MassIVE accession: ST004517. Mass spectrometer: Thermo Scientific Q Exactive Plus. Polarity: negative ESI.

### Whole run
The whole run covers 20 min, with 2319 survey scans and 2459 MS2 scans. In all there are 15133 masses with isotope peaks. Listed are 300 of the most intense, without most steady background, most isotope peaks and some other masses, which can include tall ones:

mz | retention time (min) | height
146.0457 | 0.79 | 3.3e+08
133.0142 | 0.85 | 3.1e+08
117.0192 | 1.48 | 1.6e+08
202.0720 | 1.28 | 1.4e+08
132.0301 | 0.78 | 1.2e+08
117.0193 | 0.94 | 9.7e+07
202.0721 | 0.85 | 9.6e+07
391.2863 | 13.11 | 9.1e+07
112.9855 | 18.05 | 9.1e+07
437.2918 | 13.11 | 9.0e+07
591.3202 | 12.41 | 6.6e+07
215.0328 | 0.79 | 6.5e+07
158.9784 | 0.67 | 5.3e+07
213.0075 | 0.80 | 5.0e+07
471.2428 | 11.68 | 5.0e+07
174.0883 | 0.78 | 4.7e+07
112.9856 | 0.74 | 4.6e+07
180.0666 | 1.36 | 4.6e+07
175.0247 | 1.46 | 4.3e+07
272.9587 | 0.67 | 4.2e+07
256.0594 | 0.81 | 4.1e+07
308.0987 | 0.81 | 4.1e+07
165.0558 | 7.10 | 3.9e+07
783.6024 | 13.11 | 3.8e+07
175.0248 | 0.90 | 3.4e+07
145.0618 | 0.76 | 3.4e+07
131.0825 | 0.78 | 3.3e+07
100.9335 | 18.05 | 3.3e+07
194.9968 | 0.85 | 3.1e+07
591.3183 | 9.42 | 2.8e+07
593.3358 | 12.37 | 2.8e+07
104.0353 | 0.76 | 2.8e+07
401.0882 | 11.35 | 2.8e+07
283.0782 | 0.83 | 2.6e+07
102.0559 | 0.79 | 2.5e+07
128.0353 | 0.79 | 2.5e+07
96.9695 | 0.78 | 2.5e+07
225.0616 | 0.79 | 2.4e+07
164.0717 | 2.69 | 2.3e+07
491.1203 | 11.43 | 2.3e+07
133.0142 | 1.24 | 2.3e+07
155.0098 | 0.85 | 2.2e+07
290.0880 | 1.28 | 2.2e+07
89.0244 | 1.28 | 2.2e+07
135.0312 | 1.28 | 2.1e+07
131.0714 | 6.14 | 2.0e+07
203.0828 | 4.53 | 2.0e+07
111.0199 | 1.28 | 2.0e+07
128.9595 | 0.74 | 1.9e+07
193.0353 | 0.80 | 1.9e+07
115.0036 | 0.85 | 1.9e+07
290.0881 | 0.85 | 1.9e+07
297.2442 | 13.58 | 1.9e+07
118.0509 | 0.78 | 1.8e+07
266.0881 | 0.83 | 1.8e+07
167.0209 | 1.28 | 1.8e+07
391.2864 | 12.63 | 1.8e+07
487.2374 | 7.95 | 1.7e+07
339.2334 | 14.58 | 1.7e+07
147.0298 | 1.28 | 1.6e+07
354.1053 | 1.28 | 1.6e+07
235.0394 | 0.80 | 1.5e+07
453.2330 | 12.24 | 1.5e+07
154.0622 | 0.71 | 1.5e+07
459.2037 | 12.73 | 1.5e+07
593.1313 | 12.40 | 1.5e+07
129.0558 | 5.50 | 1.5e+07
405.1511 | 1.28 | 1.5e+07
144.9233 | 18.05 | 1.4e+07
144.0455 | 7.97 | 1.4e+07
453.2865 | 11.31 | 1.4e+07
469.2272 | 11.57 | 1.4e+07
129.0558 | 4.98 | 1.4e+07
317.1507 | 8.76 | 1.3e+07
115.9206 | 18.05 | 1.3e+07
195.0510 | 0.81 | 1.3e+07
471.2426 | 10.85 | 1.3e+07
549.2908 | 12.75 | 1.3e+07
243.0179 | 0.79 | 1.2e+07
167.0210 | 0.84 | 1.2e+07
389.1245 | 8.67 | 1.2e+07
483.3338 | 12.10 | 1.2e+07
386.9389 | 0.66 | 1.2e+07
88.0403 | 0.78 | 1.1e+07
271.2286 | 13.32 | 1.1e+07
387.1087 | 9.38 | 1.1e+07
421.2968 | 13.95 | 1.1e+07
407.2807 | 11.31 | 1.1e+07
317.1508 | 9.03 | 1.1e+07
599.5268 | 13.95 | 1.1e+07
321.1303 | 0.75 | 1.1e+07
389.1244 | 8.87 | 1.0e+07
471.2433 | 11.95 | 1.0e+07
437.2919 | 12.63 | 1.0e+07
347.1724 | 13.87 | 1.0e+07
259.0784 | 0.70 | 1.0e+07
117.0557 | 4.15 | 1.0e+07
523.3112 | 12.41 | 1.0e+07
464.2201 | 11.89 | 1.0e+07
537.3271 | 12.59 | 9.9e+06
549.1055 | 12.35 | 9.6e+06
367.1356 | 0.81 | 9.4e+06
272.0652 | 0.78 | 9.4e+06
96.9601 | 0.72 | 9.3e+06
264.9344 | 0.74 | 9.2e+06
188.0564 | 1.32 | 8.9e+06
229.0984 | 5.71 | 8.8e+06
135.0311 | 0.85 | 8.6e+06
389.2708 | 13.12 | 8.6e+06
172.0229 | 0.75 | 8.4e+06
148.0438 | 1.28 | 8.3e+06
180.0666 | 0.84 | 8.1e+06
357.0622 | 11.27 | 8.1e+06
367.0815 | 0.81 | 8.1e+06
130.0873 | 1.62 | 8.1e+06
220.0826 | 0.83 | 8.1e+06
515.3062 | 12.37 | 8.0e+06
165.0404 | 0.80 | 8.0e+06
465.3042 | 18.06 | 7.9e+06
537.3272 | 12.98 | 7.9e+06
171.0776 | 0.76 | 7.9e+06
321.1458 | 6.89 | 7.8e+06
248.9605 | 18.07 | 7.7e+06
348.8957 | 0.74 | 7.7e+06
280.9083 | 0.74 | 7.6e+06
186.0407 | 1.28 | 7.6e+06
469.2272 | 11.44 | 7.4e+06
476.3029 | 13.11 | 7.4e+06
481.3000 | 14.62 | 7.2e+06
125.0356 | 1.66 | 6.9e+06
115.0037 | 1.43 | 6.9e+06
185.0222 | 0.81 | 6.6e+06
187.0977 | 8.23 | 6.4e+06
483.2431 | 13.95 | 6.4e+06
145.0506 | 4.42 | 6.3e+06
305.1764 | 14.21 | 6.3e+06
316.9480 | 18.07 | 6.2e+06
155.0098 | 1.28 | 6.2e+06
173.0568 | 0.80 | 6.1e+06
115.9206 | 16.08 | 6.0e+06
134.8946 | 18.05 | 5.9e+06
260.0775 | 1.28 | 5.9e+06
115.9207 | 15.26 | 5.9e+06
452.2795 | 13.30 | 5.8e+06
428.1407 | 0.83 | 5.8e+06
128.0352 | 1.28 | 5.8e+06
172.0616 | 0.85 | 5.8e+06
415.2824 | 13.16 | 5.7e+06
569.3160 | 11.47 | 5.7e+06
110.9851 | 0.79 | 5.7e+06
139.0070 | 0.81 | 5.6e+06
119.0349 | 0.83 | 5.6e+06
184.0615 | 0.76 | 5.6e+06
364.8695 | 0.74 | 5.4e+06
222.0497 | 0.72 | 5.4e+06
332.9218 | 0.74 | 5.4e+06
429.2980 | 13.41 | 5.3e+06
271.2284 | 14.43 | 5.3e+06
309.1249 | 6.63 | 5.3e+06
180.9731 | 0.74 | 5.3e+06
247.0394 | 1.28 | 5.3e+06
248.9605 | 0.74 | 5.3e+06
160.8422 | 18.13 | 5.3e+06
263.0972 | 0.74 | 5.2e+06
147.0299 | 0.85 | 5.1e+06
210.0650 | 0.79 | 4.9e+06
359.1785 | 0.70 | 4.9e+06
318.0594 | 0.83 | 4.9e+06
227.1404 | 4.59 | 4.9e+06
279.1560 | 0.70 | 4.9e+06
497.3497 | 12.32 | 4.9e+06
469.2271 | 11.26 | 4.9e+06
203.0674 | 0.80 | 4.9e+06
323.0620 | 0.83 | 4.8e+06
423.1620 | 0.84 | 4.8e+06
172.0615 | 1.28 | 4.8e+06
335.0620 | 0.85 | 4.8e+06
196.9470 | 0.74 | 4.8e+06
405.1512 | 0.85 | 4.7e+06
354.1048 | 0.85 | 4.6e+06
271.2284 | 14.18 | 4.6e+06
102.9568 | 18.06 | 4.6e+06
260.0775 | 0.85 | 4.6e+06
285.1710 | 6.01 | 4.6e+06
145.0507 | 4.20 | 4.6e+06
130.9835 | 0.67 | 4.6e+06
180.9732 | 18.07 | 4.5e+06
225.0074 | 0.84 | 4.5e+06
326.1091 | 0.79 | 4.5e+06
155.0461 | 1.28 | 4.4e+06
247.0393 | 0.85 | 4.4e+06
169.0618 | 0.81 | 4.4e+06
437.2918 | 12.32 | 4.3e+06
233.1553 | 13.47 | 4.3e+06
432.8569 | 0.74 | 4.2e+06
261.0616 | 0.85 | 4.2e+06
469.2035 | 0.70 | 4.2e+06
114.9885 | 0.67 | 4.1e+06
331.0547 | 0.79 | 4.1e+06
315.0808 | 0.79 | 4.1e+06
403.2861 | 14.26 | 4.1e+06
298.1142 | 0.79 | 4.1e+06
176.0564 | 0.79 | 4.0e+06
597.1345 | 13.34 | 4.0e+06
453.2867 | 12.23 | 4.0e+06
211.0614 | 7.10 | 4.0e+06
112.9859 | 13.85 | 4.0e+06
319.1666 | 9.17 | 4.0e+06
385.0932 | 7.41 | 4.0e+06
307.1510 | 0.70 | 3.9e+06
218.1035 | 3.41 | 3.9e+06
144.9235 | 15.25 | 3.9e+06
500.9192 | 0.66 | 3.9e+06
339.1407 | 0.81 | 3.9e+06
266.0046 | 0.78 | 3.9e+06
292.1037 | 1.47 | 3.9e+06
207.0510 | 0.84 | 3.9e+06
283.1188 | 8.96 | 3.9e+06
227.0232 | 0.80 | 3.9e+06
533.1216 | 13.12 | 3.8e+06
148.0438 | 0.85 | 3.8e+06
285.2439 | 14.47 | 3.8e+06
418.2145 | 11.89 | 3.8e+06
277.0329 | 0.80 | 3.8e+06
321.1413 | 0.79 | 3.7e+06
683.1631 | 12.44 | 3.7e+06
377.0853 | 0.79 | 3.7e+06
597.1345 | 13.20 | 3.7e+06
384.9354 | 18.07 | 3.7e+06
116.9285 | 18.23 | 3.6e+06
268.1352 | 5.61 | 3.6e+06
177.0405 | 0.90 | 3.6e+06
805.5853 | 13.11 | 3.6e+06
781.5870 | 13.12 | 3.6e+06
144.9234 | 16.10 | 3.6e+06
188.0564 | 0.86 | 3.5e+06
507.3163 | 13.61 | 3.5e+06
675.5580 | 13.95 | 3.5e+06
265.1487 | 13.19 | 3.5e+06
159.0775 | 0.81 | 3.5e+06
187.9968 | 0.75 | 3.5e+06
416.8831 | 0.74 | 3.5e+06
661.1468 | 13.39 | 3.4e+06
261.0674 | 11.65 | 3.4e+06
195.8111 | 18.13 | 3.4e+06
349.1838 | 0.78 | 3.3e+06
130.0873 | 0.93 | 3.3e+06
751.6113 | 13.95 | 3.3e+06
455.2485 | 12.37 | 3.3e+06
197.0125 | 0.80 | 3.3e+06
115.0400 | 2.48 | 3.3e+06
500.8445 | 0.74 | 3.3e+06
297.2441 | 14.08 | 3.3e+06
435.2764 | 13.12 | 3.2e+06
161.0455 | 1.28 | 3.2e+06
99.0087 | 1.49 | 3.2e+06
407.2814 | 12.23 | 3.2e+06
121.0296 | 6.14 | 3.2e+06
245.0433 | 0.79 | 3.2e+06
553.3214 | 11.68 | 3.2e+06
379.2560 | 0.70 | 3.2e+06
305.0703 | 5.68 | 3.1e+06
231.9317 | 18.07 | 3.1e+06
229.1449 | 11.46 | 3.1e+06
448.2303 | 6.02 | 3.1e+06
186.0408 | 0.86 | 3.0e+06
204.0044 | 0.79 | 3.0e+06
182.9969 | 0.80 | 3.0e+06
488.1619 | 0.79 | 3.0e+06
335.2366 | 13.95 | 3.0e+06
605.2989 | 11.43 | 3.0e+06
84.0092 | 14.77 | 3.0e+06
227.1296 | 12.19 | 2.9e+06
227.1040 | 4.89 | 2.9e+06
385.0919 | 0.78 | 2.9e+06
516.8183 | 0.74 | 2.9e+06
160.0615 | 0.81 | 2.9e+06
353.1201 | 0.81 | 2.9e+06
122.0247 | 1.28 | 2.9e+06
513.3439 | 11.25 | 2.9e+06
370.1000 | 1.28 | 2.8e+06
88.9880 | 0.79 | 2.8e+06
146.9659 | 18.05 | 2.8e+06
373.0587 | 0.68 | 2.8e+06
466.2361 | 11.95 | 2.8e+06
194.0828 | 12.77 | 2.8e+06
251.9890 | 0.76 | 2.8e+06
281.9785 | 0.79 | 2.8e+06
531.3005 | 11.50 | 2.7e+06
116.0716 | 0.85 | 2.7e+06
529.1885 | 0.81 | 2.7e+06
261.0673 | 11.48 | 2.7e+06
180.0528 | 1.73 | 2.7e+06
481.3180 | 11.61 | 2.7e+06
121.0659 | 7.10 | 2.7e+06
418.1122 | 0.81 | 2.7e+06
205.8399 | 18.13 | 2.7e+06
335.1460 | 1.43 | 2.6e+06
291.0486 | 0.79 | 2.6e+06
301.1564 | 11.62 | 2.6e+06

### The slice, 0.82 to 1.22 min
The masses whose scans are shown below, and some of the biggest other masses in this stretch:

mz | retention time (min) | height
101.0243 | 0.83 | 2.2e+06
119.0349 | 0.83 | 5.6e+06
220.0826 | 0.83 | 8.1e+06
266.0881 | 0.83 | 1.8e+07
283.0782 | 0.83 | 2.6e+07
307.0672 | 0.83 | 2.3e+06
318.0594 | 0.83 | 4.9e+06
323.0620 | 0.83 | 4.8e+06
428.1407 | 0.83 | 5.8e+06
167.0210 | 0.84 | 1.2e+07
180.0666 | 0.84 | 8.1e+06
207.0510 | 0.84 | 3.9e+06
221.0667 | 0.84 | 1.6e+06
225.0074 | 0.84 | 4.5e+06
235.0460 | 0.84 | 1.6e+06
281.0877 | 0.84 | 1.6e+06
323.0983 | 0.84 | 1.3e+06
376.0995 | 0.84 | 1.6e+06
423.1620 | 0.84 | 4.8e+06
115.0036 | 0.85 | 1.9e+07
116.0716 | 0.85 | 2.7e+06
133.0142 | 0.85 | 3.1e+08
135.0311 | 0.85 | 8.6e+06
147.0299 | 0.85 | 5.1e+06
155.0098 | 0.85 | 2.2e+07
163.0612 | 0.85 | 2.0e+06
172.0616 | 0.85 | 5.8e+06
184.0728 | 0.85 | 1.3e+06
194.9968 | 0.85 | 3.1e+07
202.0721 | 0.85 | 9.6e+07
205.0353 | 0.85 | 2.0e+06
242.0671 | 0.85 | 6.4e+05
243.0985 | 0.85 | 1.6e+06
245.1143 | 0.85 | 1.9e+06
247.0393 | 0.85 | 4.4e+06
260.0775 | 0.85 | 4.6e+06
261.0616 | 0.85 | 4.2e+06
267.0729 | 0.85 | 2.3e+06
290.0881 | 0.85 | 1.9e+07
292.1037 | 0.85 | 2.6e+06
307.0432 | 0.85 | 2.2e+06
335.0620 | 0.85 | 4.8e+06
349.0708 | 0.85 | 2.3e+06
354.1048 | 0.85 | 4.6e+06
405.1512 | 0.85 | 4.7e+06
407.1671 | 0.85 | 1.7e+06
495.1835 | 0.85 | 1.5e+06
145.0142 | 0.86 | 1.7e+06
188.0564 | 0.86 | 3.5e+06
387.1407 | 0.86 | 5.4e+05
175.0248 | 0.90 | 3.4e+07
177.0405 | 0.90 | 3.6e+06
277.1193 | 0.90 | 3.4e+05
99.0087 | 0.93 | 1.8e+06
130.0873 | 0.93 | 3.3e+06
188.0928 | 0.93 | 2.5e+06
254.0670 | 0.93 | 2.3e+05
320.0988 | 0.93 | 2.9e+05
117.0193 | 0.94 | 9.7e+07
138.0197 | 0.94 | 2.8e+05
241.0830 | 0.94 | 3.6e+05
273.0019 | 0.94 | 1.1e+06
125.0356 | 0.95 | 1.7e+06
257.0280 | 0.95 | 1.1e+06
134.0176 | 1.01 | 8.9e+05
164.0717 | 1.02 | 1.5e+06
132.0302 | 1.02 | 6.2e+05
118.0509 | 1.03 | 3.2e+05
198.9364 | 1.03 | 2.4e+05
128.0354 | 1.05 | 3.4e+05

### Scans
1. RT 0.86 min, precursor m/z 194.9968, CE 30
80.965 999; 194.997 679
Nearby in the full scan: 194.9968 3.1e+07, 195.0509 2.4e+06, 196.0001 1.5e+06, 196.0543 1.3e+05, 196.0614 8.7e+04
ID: C5H7O6S-; most likely C5H8O6S as [M-H]-. No structure assigned. Confidence 0.99.
Peak formulas, by exact mass:
80.965 HO3S- loss of C5H6O3
194.997 precursor
Structure candidates for C5H8O6S [M-H]-, most likely first:
O=C(O)C(=O)CCCS(=O)(=O)O (in silico) 7%
2-oxo-4-sulfopentanoic acid, CC(CC(=O)C(=O)O)S(=O)(=O)O 5%
COC(=O)C(=O)CCS(=O)(=O)O (in silico) 3%
other 85%

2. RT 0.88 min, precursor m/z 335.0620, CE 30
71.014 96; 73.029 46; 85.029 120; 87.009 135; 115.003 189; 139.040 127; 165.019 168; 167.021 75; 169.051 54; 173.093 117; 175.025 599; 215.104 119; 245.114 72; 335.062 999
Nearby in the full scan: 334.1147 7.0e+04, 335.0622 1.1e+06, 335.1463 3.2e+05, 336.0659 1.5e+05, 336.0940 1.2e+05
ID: C12H15O11-; most likely C12H16O11 as [M-H]-. No structure assigned. Confidence 0.85.
Peak formulas, by exact mass:
71.014 C3H3O2-
73.029 C3H5O2-
85.029 C4H5O2-
87.009 C3H3O3-
115.003 C4H3O4-
139.040 C7H7O3- loss of C5H8O8
165.019 C8H5O4- loss of C4H10O7
169.051 C8H9O4- loss of C4H6O7
175.025 C6H7O6- loss of C6H8O5
335.062 precursor

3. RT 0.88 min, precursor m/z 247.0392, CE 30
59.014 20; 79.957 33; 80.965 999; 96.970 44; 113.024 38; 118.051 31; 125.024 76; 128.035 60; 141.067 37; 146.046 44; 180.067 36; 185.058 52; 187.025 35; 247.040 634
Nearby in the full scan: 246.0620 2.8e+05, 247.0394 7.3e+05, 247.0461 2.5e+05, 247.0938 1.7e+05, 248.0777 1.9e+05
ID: Ion formula C8H11N2O5S-; adduct and structure open. Confidence 0.90.
Peak formulas, by exact mass:
80.965 HO3S- loss of C8H10N2O2
125.024 C6H5O3- loss of C2H6N2O2S
128.035 C5H6NO3- loss of C3H5NO2S
146.046 C5H8NO4- loss of C3H3NOS
247.040 precursor

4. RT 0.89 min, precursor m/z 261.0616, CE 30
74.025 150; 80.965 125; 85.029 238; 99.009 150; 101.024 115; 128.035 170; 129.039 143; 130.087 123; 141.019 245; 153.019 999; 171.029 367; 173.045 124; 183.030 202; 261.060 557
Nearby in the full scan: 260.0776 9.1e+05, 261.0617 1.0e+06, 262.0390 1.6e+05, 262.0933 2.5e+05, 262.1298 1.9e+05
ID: Ion formula C10H13O8-; adduct and structure open. Confidence 0.99.
Peak formulas, by exact mass:
85.029 C4H5O2- loss of C6H8O6
99.009 C4H3O3- loss of C6H10O5
101.024 C4H5O3- loss of C6H8O5
141.019 C6H5O4- loss of C4H8O4
153.019 C7H5O4- loss of C3H8O4
171.029 C7H7O5- loss of C3H6O3
173.045 C7H9O5- loss of C3H4O3
183.030 C8H7O5- loss of C2H6O3
261.060 precursor

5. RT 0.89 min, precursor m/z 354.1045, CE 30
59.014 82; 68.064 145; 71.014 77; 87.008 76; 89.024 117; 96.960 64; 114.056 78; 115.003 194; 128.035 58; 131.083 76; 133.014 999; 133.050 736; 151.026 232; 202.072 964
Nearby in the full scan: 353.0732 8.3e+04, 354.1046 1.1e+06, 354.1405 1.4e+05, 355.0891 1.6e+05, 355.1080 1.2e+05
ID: Ion formula C12H20NO11-; adduct and structure open. Confidence 0.98. Likely class: Organooxygen compounds. This ion alone may not settle the call.
Peak formulas, by exact mass:
59.014 C2H3O2-
71.014 C3H3O2-
87.008 C3H3O3-
89.024 C3H5O3-
114.056 C5H8NO2-
115.003 C4H3O4-
128.035 C5H6NO3-
133.014 C4H5O5-
133.050 C5H9O4-
202.072 C8H12NO5- loss of C4H8O6

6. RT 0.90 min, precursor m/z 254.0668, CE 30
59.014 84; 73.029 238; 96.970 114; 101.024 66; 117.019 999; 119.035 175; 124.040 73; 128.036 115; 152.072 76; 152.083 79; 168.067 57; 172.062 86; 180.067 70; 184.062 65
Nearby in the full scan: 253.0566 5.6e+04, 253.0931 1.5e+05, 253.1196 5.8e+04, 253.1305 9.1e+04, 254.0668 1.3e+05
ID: Tentative composition C11H12NO6-. Confidence 0.57.
Peak formulas, by exact mass:
59.014 C2H3O2- loss of C9H9NO4
73.029 C3H5O2- loss of C8H7NO4
101.024 C4H5O3- loss of C7H7NO3
117.019 C4H5O4- loss of C7H7NO2
119.035 C4H7O4- loss of C7H5NO2
124.040 C6H6NO2- loss of C5H6O4
128.036 C5H6NO3- loss of C6H6O3
152.072 C8H10NO2- loss of C3H2O4
168.067 C8H10NO3- loss of C3H2O3
172.062 C7H10NO4- loss of C4H2O2
180.067 C9H10NO3- loss of C2H2O3
184.062 C8H10NO4- loss of C3H2O2

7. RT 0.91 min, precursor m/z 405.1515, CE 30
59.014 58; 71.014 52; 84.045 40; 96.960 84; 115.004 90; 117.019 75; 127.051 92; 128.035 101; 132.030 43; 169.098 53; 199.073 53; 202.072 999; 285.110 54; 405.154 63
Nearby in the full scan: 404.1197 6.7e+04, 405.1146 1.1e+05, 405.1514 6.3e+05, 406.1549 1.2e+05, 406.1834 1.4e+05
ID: Ion formula C16H25N2O10-; adduct and structure open. This ion alone may not settle the call. Confidence 0.98.
Peak formulas, by exact mass:
59.014 C2H3O2-
71.014 C3H3O2-
84.045 C4H6NO-
115.004 C4H3O4-
117.019 C4H5O4-
127.051 C5H7N2O2-
128.035 C5H6NO3-
132.030 C4H6NO4-
169.098 C8H13N2O2-
199.073 C8H11N2O4-
202.072 C8H12NO5-
285.110 C12H17N2O6- loss of C4H8O4
405.154 precursor

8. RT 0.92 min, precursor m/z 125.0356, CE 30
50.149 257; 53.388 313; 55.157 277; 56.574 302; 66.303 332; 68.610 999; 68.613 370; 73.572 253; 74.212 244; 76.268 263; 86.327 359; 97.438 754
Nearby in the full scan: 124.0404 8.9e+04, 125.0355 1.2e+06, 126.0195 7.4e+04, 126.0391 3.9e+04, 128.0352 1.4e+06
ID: Ion formula C5H5N2O2-; adduct and structure open. This scan alone may not settle the call. Some main peaks are unassigned, so the spectrum may be mixed.

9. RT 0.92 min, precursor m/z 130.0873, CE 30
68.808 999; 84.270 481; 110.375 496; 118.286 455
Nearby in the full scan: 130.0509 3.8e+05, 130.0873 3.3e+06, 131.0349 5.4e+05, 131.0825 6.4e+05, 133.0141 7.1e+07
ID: Ion formula C6H12NO2-; adduct and structure open. This scan alone may not settle the call. Some main peaks are unassigned, so the spectrum may be mixed.

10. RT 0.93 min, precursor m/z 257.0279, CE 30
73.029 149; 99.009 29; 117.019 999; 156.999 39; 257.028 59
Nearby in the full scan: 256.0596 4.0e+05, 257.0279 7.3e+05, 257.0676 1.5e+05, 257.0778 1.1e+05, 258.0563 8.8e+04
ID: C8H10NaO8-; most likely C8H12O8 as [M+Na-2H]-. No structure assigned. This ion alone may not settle the call. Confidence 0.93.
Peak formulas, by exact mass:
73.029 C3H5O2- loss of C5H5NaO6
117.019 C4H5O4- loss of C4H5NaO4
257.028 precursor

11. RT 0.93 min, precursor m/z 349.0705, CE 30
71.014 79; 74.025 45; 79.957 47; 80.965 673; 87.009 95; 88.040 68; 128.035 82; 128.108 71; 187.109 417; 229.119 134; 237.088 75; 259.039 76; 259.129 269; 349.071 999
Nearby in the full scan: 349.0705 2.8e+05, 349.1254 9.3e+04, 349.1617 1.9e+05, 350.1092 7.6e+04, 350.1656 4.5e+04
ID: No confident match or formula. The spectrum may be mixed.

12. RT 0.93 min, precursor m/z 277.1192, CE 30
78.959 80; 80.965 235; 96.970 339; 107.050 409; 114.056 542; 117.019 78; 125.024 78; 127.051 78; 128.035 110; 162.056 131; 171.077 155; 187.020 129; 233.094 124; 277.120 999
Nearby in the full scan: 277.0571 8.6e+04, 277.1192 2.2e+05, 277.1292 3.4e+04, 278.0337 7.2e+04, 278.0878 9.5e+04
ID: [M-H]- of C14H18N2O4; a weak lead is tyrosyl-proline, NC(Cc1ccc(O)cc1)C(=O)N1CCCC1C(=O)O or something close to it. The call may need more than this one scan. Confidence 0.58. The spectrum may be mixed.
Peak formulas, by exact mass:
107.050 C7H7O- loss of C7H10N2O3
114.056 C5H8NO2- loss of C9H9NO2
117.019 C4H5O4- loss of C10H12N2
125.024 C6H5O3- loss of C8H12N2O
127.051 C5H7N2O2- loss of C9H10O2
128.035 C5H6NO3- loss of C9H11NO
162.056 C9H8NO2- loss of C5H9NO2
171.077 C7H11N2O3- loss of C7H6O
277.120 precursor

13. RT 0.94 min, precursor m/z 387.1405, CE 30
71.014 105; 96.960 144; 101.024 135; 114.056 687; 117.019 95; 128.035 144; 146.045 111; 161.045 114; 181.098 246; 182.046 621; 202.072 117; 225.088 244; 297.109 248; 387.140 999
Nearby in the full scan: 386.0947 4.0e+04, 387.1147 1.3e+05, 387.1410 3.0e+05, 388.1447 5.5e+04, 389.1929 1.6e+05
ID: Mass differences fit C6H10O5 to 225.088. Ranked ion formulas (unconfirmed): C16H23N2O9-, score 0.45.

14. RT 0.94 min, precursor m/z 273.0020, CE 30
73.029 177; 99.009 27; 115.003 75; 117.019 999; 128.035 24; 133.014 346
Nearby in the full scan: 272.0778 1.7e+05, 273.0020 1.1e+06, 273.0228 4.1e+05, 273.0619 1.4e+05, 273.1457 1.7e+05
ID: Ranked ion formulas (unconfirmed): C6H10O10P-, score 0.71. Top candidate: [M-H]- of C6H11O10P. If C6H10O10P-: fragment formulas: 133.014 C4H5O5-, 117.019 C4H5O4-, 115.003 C4H3O4-, 73.029 C3H5O2-.

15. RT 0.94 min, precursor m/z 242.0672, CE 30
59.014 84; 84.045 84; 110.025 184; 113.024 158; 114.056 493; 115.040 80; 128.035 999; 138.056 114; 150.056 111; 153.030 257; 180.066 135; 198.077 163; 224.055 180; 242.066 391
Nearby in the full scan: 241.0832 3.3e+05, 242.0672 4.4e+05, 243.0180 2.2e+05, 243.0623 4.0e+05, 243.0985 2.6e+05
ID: Tentative composition C10H12NO6-. Confidence 0.88. Likely class: Carboxylic acids and derivatives.
Peak formulas, by exact mass:
59.014 C2H3O2- loss of C8H9NO4
84.045 C4H6NO- loss of C6H6O5
110.025 C5H4NO2- loss of C5H8O4
113.024 C5H5O3- loss of C5H7NO3
114.056 C5H8NO2- loss of C5H4O4
115.040 C5H7O3- loss of C5H5NO3
128.035 C5H6NO3- loss of C5H6O3
138.056 C7H8NO2- loss of C3H4O4
150.056 C8H8NO2- loss of C2H4O4
180.066 C9H10NO3- loss of CH2O3
198.077 C9H12NO4- loss of CO2
224.055 C10H10NO5- loss of H2O
242.066 precursor

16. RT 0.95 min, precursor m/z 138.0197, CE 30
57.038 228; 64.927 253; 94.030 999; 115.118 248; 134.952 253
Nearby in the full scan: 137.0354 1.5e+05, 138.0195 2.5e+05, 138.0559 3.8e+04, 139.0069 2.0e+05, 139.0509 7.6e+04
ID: C6H4NO3-; most likely C6H5NO3 as [M-H]-. No structure assigned. Confidence 0.92.
Peak formulas, by exact mass:
94.030 C5H4NO- loss of CO2
Structure candidates for C6H5NO3 [M-H]-, most likely first:
6-hydroxynicotinate, O=C(O)c1ccc(=O)[nH]c1 36%
2-oxo-1H-pyridine-3-carboxylic acid, O=C(O)c1ccc[nH]c1=O 6%
other 58%

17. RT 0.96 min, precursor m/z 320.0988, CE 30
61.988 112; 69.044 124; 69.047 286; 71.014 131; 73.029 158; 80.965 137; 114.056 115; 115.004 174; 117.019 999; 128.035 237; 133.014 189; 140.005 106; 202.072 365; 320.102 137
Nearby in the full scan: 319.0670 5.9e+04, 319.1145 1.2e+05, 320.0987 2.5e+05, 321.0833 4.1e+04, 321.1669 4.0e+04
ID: Tentative composition C12H18NO9-. This ion alone may not settle the call. Confidence 0.63.
Peak formulas, by exact mass:
71.014 C3H3O2-
73.029 C3H5O2-
114.056 C5H8NO2-
115.004 C4H3O4-
117.019 C4H5O4-
128.035 C5H6NO3- loss of C7H12O6
133.014 C4H5O5- loss of C8H13NO4
202.072 C8H12NO5- loss of C4H6O4
320.102 precursor

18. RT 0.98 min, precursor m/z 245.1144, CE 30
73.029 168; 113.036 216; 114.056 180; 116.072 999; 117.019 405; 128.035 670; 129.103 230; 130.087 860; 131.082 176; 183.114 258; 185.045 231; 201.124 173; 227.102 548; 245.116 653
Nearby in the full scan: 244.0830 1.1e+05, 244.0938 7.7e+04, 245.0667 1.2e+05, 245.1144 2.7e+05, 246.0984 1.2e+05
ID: Mass differences fit CO2 to 201.124, C5H7NO3 to 116.072.

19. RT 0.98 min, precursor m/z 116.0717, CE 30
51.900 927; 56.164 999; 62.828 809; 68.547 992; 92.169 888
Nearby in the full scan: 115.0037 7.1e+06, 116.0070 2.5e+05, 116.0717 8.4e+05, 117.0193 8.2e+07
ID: Ion formula C5H10NO2-; adduct and structure open. This scan alone may not settle the call. Some main peaks are unassigned, so the spectrum may be mixed.

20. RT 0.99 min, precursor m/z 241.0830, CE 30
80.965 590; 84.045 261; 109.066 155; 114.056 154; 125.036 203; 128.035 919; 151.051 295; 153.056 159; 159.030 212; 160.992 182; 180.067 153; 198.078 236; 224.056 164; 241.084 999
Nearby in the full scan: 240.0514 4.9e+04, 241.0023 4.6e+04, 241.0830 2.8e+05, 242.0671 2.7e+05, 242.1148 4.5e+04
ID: Tentative composition C10H13N2O5-. Confidence 0.70.
Peak formulas, by exact mass:
84.045 C4H6NO- loss of C6H7NO4
109.066 C7H9O- loss of C3H4N2O4
114.056 C5H8NO2- loss of C5H5NO3
125.036 C5H5N2O2- loss of C5H8O3
128.035 C5H6NO3- loss of C5H7NO2
151.051 C7H7N2O2- loss of C3H6O3
153.056 C8H9O3- loss of C2H4N2O2
159.030 C6H7O5- loss of C4H6N2
180.067 C9H10NO3- loss of CH3NO2
198.078 C9H12NO4- loss of HNCO
224.056 C10H10NO5- loss of NH3
241.084 precursor

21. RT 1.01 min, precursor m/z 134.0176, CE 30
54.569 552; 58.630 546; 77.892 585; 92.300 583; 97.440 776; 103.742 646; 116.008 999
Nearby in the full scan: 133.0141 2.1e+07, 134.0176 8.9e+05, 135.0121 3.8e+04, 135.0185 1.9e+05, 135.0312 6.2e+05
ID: Tentative composition C4H5O5-. The selected precursor is its M+1 isotope peak.

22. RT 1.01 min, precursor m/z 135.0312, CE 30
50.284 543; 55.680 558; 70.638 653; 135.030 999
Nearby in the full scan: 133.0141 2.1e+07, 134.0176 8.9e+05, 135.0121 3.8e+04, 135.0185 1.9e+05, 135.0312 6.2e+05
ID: Ion formula C5H3N4O-; adduct and structure open. This scan alone may not settle the call. Some main peaks are unassigned, so the spectrum may be mixed.

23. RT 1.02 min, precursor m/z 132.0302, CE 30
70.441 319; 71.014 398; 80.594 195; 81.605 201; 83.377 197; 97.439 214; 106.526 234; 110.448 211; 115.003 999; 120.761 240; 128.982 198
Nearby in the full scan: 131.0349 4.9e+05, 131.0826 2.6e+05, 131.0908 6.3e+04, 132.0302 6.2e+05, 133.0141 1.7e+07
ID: [M-H]- of C4H7NO4; a weak lead is Aspartic acid, NC(CC(=O)O)C(=O)O or something close to it. Some main peaks are unassigned, so the spectrum may be mixed.

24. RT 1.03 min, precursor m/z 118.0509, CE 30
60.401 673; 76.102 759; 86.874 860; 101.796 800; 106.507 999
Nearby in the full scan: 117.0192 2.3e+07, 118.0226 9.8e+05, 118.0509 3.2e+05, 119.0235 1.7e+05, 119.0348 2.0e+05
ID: Tentative composition C4H8NO3-. This scan alone may not settle the call. Some main peaks are unassigned, so the spectrum may be mixed. The spectrum may be mixed.

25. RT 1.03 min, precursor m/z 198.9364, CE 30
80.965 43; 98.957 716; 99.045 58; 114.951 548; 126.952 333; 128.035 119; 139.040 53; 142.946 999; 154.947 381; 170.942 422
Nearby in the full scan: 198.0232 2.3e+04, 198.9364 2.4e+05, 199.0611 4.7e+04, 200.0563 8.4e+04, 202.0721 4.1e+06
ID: Likely inorganic or metal-containing ion. Confidence 0.80.

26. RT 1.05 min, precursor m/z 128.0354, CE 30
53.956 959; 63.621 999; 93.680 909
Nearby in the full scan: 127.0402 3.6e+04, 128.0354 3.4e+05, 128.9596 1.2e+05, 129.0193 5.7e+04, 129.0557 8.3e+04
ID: Ion formula C5H6NO3-; adduct and structure open. This scan alone may not settle the call. Some main peaks are unassigned, so the spectrum may be mixed.

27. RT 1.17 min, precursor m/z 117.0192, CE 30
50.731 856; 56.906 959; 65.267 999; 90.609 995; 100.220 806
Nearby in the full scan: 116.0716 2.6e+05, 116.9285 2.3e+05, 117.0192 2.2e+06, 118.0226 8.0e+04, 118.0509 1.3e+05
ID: Ion formula C4H5O4-; adduct and structure open. This scan alone may not settle the call. Some main peaks are unassigned, so the spectrum may be mixed.

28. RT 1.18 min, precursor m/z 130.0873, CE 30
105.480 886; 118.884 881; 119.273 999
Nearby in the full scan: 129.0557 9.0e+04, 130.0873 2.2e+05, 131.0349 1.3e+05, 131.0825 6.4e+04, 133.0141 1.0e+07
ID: Ion formula C6H12NO2-; adduct and structure open. This scan alone may not settle the call. Some main peaks are unassigned, so the spectrum may be mixed.

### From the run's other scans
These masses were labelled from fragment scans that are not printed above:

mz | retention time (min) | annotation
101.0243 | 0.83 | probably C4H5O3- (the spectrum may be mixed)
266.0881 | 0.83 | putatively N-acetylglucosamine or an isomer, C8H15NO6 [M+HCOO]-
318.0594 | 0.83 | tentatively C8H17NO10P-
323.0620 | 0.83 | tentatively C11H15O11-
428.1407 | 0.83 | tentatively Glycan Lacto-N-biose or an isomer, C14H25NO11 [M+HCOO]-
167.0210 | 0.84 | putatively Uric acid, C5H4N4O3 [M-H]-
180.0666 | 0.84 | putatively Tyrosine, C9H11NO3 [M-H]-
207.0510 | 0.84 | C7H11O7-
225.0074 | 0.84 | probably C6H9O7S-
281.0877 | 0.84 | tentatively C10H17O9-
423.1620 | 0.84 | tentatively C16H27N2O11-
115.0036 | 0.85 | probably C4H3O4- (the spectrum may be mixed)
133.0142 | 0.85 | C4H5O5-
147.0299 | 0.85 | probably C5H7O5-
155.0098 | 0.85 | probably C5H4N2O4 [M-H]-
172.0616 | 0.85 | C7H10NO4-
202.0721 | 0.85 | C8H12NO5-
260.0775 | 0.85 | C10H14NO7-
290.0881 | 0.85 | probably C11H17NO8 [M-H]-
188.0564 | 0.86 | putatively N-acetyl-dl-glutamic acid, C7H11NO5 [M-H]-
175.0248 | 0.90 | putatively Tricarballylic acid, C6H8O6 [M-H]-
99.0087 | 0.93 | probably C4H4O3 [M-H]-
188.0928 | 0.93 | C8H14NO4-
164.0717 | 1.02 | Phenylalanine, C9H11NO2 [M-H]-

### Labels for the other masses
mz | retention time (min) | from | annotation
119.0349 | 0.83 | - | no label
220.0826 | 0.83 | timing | probably [M-H]- of the molecule that gives 266.0881 (putatively N-acetylglucosamine or an isomer)
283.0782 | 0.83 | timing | probably [M+NO3]- of the molecule that gives 266.0881 (putatively N-acetylglucosamine or an isomer)
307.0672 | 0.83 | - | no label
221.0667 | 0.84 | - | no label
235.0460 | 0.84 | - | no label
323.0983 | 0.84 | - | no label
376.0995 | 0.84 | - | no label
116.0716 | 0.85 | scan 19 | probably C5H10NO2- (the spectrum may be mixed)
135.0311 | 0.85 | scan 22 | probably C5H3N4O- (the spectrum may be mixed)
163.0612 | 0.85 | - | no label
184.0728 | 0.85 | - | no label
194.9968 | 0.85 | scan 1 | probably C5H8O6S [M-H]-
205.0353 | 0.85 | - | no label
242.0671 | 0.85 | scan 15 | tentatively C10H12NO6-
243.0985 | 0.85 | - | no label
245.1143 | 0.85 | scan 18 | no label
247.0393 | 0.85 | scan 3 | C8H11N2O5S-
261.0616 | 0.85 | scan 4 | C10H13O8-
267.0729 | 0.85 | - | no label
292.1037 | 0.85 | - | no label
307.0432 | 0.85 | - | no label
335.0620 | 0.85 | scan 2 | probably C12H16O11 [M-H]-
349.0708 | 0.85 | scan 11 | no label
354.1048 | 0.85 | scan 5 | probably C12H20NO11-
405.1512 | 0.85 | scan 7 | probably C16H25N2O10-
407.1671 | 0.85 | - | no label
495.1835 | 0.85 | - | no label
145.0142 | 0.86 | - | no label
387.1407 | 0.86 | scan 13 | no label
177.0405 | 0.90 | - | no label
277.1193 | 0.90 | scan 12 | tentatively tyrosyl-proline or an isomer, C14H18N2O4 [M-H]- (the spectrum may be mixed)
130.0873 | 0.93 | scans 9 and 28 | probably C6H12NO2- (the spectrum may be mixed)
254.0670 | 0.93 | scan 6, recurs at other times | tentatively C11H12NO6- (perhaps background, or a peak's tail)
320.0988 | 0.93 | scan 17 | tentatively C12H18NO9-
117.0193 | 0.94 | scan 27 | probably C4H5O4- (the spectrum may be mixed)
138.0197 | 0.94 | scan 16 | probably C6H5NO3 [M-H]-
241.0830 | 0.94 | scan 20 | tentatively C10H13N2O5-
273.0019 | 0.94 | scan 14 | no label
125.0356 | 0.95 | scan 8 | probably C5H5N2O2- (the spectrum may be mixed)
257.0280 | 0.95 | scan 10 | probably C8H12O8 [M+Na-2H]-
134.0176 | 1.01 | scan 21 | perhaps an isotope peak of C4H5O5-
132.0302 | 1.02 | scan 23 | tentatively Aspartic acid or an isomer, C4H7NO4 [M-H]- (the spectrum may be mixed)
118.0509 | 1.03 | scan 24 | tentatively C4H8NO3- (the spectrum may be mixed)
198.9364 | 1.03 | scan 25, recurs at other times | probably an inorganic or metal-containing ion (perhaps background, or a peak's tail)
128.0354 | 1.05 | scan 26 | probably C5H6NO3- (the spectrum may be mixed)

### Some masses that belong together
- At 0.83 min, 3 masses probably come from one molecule, putatively N-acetylglucosamine or an isomer (C8H15NO6): 266.0881 [M+HCOO]-, 220.0826 [M-H]- and 283.0782 [M+NO3]-.